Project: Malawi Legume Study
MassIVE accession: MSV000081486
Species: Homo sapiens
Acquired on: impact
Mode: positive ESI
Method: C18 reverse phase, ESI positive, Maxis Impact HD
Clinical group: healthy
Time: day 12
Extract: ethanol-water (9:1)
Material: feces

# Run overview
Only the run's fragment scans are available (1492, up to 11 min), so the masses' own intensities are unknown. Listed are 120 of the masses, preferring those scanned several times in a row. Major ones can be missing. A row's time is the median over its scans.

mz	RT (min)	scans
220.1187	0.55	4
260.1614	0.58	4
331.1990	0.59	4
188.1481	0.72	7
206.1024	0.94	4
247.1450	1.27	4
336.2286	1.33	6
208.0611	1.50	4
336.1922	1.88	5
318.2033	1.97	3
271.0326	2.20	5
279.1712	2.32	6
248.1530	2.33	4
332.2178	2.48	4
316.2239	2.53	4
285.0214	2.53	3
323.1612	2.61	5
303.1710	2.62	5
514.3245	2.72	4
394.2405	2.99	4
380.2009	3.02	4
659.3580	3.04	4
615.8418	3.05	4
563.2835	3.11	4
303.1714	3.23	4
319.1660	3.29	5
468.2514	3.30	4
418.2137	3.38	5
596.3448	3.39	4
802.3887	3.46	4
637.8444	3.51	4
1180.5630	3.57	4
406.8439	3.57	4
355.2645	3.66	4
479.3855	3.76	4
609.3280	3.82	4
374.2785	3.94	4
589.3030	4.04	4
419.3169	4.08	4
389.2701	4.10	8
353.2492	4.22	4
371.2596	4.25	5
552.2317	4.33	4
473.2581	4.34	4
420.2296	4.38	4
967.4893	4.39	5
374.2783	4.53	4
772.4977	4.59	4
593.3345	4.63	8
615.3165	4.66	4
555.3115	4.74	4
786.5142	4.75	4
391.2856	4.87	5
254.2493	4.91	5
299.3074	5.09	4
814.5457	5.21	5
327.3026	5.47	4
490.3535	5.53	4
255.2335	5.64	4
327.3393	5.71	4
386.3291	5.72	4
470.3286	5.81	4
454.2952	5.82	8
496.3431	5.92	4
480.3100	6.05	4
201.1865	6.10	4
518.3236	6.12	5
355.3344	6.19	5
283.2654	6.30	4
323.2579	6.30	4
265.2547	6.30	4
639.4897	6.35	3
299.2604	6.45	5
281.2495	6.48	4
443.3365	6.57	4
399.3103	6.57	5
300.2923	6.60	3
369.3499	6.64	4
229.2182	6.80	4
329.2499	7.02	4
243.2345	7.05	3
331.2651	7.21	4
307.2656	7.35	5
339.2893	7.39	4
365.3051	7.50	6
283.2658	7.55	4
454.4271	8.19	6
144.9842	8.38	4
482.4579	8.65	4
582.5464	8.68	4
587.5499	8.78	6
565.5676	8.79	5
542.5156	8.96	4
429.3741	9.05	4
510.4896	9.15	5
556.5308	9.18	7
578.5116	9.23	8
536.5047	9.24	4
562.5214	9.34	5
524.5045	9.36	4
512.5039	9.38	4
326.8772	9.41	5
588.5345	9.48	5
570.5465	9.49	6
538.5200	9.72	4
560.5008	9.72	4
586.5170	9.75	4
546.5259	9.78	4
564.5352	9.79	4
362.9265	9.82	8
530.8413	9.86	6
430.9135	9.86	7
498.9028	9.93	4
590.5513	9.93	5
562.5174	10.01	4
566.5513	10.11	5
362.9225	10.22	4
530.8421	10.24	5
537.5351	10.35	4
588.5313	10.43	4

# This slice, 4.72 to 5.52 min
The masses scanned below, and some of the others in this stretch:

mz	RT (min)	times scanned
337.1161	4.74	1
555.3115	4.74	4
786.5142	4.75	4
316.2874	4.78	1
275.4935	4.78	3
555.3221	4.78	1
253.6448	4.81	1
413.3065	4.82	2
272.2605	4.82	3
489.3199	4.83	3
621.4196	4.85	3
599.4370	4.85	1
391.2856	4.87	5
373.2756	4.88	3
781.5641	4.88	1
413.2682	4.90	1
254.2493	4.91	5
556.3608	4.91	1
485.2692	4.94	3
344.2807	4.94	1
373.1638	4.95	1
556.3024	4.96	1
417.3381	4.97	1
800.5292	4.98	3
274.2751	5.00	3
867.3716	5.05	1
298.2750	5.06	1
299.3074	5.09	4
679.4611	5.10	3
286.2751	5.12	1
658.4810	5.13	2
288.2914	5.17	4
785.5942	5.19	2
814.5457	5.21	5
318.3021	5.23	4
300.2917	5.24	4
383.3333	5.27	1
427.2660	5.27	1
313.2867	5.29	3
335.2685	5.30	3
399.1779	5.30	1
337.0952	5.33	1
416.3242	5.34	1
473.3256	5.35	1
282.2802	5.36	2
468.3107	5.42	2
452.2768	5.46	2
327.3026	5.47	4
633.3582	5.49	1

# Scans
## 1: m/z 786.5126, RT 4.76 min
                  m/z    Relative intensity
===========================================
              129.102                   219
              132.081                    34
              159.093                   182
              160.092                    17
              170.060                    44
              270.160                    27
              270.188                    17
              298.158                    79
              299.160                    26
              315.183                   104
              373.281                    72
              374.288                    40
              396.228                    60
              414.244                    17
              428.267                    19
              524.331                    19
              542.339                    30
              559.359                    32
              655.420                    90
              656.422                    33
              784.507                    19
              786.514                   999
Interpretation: Best ion formula, uncertain: C41H68N7O8+. (p = 0.51).
Peak assignments:
- 786.514 = precursor
- 559.359 = C29H47N6O5+
- 542.339 = C29H44N5O5+
- 524.331 = C27H46N3O7+
- 373.281 = C18H37N4O4+
- 170.060 = C11H8NO+
- 159.093 = C10H11N2+
- 132.081 = C9H10N+
- 129.102 = C6H13N2O+

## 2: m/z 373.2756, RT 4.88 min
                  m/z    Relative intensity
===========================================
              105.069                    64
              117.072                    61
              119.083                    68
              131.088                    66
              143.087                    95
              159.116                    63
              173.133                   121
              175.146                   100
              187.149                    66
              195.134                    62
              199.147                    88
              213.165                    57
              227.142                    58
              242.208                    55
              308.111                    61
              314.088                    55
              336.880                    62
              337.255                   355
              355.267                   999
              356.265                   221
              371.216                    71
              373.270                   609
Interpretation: Mass differences fit H2O to 355.267, 2 H2O to 337.255. Formula candidates: C24H37O3+, score 0.94. Assuming C24H37O3+: assigned product ions: 355.267 C24H35O2+, 337.255 C24H33O+, 227.142 C16H19O+, 213.165 C16H21+, 187.149 C14H19+, 173.133 C13H17+, 143.087 C11H11+, 117.072 C9H9+, 105.069 C8H9+. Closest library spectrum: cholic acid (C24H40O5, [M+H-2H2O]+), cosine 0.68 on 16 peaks; too weak to name it.

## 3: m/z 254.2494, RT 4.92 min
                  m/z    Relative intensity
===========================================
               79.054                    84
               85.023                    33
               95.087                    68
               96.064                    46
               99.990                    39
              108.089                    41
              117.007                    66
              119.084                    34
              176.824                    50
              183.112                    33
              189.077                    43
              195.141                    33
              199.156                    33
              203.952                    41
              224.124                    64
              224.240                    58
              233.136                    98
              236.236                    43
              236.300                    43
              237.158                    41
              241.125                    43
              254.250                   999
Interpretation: Best ion formula, uncertain: C16H32NO+. This scan alone may not settle the call.

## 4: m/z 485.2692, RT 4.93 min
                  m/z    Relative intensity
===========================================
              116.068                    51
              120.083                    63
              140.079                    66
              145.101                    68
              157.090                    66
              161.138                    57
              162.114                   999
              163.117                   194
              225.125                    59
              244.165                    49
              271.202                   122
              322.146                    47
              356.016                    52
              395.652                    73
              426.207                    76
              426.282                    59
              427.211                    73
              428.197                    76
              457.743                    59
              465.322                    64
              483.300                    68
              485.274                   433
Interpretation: Best ion formula, uncertain: C23H43NaO7P+. This ion alone may not settle the call. Much of the strong signal is not assigned to this ion.

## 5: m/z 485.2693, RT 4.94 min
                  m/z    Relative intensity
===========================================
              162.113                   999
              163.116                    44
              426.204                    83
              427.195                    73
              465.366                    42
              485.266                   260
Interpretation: Best ion formula, uncertain: C23H43NaO7P+. This ion alone may not settle the call. Much of the strong signal is not assigned to this ion.

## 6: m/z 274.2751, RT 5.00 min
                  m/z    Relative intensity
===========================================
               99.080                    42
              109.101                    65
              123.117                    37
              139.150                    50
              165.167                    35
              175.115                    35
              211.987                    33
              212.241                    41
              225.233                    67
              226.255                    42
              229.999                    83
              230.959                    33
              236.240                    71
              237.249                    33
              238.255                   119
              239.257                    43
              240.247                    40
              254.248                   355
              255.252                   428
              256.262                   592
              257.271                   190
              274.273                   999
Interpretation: Best ion formula, uncertain: C16H36NO2+.

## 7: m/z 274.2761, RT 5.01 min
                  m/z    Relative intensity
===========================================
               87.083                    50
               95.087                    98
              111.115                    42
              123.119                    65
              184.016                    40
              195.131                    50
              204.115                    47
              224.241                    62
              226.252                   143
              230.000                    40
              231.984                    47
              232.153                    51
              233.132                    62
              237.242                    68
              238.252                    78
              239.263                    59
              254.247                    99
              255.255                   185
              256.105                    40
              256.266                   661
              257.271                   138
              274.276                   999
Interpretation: Best ion formula, uncertain: C16H36NO2+. (p = 0.60).
Peak assignments:
- 274.276 = precursor
- 256.266 = C16H34NO+ (H2O lost)
- 123.119 = C9H15+
- 95.087 = C7H11+

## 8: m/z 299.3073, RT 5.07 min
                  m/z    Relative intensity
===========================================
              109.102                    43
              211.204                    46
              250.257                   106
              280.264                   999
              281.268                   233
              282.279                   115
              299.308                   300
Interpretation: Ion C18H39N2O+, likely [M+H]+ of C18H38N2O; structure open. Much of the strong signal is not assigned to this ion.

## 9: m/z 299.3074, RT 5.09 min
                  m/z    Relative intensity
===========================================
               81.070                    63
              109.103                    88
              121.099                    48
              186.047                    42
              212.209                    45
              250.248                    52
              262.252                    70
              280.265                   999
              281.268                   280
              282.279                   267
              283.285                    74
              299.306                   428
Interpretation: Ion C18H39N2O+, likely [M+H]+ of C18H38N2O; structure open. Much of the strong signal is not assigned to this ion.

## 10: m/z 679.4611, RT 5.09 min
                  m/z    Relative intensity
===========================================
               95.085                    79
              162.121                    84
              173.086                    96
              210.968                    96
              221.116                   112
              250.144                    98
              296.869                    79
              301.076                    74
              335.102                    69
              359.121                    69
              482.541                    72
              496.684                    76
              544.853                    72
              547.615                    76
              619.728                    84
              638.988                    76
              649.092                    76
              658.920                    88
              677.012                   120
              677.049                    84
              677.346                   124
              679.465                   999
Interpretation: Best ion formula, uncertain: C33H68NaO12+. This ion alone may not settle the call.

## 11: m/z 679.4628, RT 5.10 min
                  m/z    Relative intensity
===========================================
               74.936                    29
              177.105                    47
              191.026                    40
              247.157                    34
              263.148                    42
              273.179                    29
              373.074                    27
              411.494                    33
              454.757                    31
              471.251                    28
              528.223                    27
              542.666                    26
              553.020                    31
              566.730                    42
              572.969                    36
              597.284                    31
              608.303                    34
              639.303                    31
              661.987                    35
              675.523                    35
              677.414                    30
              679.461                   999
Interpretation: Best ion formula, uncertain: C33H68NaO12+. This ion alone may not settle the call.

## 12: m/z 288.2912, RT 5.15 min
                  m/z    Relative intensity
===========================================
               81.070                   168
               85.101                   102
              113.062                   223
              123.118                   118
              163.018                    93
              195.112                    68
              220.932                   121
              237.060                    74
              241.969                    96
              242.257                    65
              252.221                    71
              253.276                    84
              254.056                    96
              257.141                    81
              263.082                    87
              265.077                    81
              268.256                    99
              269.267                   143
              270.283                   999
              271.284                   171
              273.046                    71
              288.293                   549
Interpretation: Ion C17H38NO2+, likely [M+H]+ of C17H37NO2; structure open. (p = 0.74).
Peak assignments:
- 288.293 = precursor
- 270.283 = C17H36NO+ (H2O lost)
- 123.118 = C9H15+
- 85.101 = C6H13+
- 81.070 = C6H9+

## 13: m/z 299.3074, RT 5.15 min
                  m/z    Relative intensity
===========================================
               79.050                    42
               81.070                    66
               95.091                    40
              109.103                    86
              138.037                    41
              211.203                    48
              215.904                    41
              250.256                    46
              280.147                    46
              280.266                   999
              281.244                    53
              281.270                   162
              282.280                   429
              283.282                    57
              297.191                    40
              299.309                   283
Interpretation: Best ion formula, uncertain: C18H39N2O+. Much of the strong signal is not assigned to this ion.

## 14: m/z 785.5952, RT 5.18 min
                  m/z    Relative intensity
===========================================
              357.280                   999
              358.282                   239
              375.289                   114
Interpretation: The ion is C48H81O8+. (p = 1.00).
Peak assignments:
- 375.289 = C24H39O3+
- 357.280 = C24H37O2+

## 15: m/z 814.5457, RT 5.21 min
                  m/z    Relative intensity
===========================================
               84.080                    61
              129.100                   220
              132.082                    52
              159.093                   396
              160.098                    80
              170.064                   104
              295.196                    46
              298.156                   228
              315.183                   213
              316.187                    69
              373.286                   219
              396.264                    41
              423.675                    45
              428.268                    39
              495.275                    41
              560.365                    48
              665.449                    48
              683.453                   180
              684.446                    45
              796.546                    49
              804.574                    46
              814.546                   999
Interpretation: By mass alone: 132.082 C9H10N+, 84.080 C5H10N+.

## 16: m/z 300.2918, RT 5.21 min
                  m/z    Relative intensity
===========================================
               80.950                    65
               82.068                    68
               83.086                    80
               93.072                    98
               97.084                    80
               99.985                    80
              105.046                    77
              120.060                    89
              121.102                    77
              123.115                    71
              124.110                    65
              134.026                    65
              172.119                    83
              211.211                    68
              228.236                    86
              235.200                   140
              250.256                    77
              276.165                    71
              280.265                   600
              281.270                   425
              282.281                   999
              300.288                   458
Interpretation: The ion is C18H38NO2+.

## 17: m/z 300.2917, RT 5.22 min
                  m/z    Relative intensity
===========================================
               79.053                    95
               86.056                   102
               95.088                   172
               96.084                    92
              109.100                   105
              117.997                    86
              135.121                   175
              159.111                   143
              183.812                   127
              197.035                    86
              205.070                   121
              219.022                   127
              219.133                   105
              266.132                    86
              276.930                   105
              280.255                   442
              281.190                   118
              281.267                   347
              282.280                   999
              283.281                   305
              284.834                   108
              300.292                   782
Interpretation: The ion is C18H38NO2+.

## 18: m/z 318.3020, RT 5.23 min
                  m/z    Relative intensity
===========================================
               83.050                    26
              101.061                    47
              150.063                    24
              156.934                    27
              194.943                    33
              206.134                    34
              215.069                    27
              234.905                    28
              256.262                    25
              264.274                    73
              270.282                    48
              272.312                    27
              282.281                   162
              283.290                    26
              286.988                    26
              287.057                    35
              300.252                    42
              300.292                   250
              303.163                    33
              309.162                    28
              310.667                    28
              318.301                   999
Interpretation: Best ion formula, uncertain: C18H40NO3+. (p = 0.86).
Peak assignments:
- 318.301 = precursor
- 300.292 = C18H38NO2+ (H2O lost)
- 282.281 = C18H36NO+ (2 H2O lost)
- 270.282 = C17H36NO+ (CH4O2 lost)
- 256.262 = C16H34NO+ (C2H6O2 lost)
- 101.061 = C5H9O2+
- 83.050 = C5H7O+

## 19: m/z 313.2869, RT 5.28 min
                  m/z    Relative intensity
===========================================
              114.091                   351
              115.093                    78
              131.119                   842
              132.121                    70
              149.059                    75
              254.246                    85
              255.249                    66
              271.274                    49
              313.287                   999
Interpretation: Ion C18H37N2O2+, likely [M+H]+ of C18H36N2O2; structure open. (p = 0.93). Likely class: Carboximidic acids and derivatives.
Chance of each structure for C18H36N2O2 [M+H]+:
- CCCCCCCCCCCC(=O)NCCCCNC(C)=O (in silico) 22%
- not listed 78%
Peak assignments:
- 313.287 = precursor
- 271.274 = C16H35N2O+ (C2H2O lost)
- 131.119 = C6H15N2O+
- 114.091 = C6H12NO+

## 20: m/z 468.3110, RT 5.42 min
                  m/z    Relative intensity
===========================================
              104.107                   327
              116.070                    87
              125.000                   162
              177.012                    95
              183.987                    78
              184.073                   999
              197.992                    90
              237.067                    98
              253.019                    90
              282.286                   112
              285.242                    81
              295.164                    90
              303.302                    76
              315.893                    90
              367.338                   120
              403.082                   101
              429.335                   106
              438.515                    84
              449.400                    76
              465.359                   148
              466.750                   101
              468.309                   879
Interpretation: [M+H]+ of LPC 14:0, C22H46NO7P (rule-based lipid annotation).
Peak assignments:
- 468.309 = precursor
- 285.242 = C17H33O3+
- 237.067 = C12H14O3P+
- 184.073 = C5H15NO4P+
- 125.000 = C2H6O4P+
- 116.070 = C5H10NO2+
- 104.107 = C5H14NO+

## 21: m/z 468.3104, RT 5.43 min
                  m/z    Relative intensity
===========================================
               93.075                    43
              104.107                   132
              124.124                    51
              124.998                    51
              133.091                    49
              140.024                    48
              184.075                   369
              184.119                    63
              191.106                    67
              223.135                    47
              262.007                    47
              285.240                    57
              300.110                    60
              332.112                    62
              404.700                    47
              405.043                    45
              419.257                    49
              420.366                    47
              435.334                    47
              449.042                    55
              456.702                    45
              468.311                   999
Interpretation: lysophosphatidylcholine; LPC 14:0; C22H46NO7P; [M+H]+.
Peak assignments:
- 468.311 = precursor
- 419.257 = C21H40O6P+
- 223.135 = C13H19O3+
- 191.106 = C12H15O2+
- 104.107 = C5H14NO+

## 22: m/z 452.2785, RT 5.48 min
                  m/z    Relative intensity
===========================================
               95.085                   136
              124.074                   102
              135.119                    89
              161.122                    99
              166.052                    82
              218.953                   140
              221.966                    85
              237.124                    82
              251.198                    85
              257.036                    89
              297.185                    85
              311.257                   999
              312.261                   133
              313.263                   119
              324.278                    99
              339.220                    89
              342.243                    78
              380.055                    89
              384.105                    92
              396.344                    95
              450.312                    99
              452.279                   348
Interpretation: Fragments are those of a lysophosphatidylethanolamine. Mass fits LPE 16:1, C21H42NO7P, as [M+H]+.
Peak assignments:
- 452.279 = precursor
- 342.243 = C15H37NO5P+
- 311.257 = C19H35O3+
- 297.185 = C13H30O5P+
- 166.052 = C8H8NO3+
- 95.085 = C7H11+

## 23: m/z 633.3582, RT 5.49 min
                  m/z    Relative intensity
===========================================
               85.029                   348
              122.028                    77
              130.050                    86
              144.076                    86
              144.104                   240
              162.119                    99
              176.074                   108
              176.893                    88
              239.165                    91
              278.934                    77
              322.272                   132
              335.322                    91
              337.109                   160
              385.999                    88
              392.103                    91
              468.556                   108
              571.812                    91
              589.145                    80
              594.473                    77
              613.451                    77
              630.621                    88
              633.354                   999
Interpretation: By mass alone: 144.104 C7H14NO2+, 144.076 C5H10N3O2+.

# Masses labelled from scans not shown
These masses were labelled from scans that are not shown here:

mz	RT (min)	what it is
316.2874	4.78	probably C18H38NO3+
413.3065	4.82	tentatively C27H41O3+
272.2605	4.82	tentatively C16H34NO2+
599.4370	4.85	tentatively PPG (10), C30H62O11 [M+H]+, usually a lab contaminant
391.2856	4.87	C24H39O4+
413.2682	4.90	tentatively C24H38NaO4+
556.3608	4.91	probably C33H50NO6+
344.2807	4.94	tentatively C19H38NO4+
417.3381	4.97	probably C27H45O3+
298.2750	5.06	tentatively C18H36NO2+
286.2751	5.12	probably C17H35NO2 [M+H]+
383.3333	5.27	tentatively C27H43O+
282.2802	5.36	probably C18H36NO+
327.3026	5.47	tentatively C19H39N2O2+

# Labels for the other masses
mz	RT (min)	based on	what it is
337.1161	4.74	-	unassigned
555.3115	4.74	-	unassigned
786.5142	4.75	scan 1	tentatively C41H68N7O8+
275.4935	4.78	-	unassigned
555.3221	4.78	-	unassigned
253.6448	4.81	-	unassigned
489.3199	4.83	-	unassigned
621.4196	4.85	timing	probably [M+Na]+ of the molecule that gives 599.4370 (tentatively PPG (10)), usually a lab contaminant
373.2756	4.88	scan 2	unassigned
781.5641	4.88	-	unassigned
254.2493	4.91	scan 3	tentatively C16H32NO+
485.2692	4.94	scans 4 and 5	tentatively C23H43NaO7P+ (the spectrum may be mixed)
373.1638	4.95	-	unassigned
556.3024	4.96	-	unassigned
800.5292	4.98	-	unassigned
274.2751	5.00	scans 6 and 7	tentatively C16H36NO2+
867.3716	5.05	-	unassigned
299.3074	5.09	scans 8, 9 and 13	probably C18H38N2O [M+H]+ (the spectrum may be mixed)
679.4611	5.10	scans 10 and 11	tentatively C33H68NaO12+
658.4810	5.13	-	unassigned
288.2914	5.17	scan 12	probably C17H37NO2 [M+H]+
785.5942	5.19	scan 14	C48H81O8+
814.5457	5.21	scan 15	unassigned
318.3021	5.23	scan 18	tentatively C18H40NO3+
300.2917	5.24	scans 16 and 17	probably C18H38NO2+
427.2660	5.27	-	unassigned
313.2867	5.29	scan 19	probably C18H36N2O2 [M+H]+
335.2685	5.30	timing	probably [M+Na]+ of the molecule that gives 313.2867 (C18H36N2O2)
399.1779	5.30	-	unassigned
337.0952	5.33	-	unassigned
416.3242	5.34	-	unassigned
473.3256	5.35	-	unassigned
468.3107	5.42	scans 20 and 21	LPC 14:0, C22H46NO7P [M+H]+
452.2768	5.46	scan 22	LPE 16:1, C21H42NO7P [M+H]+
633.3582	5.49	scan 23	unassigned

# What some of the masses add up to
- At 4.85 min, 2 masses probably come from one molecule, tentatively PPG (10) (C30H62O11), usually a lab contaminant: 599.4370 [M+H]+ and 621.4196 [M+Na]+.
- At 5.29 min, 2 masses probably come from one molecule, C18H36N2O2: 313.2867 [M+H]+ and 335.2685 [M+Na]+.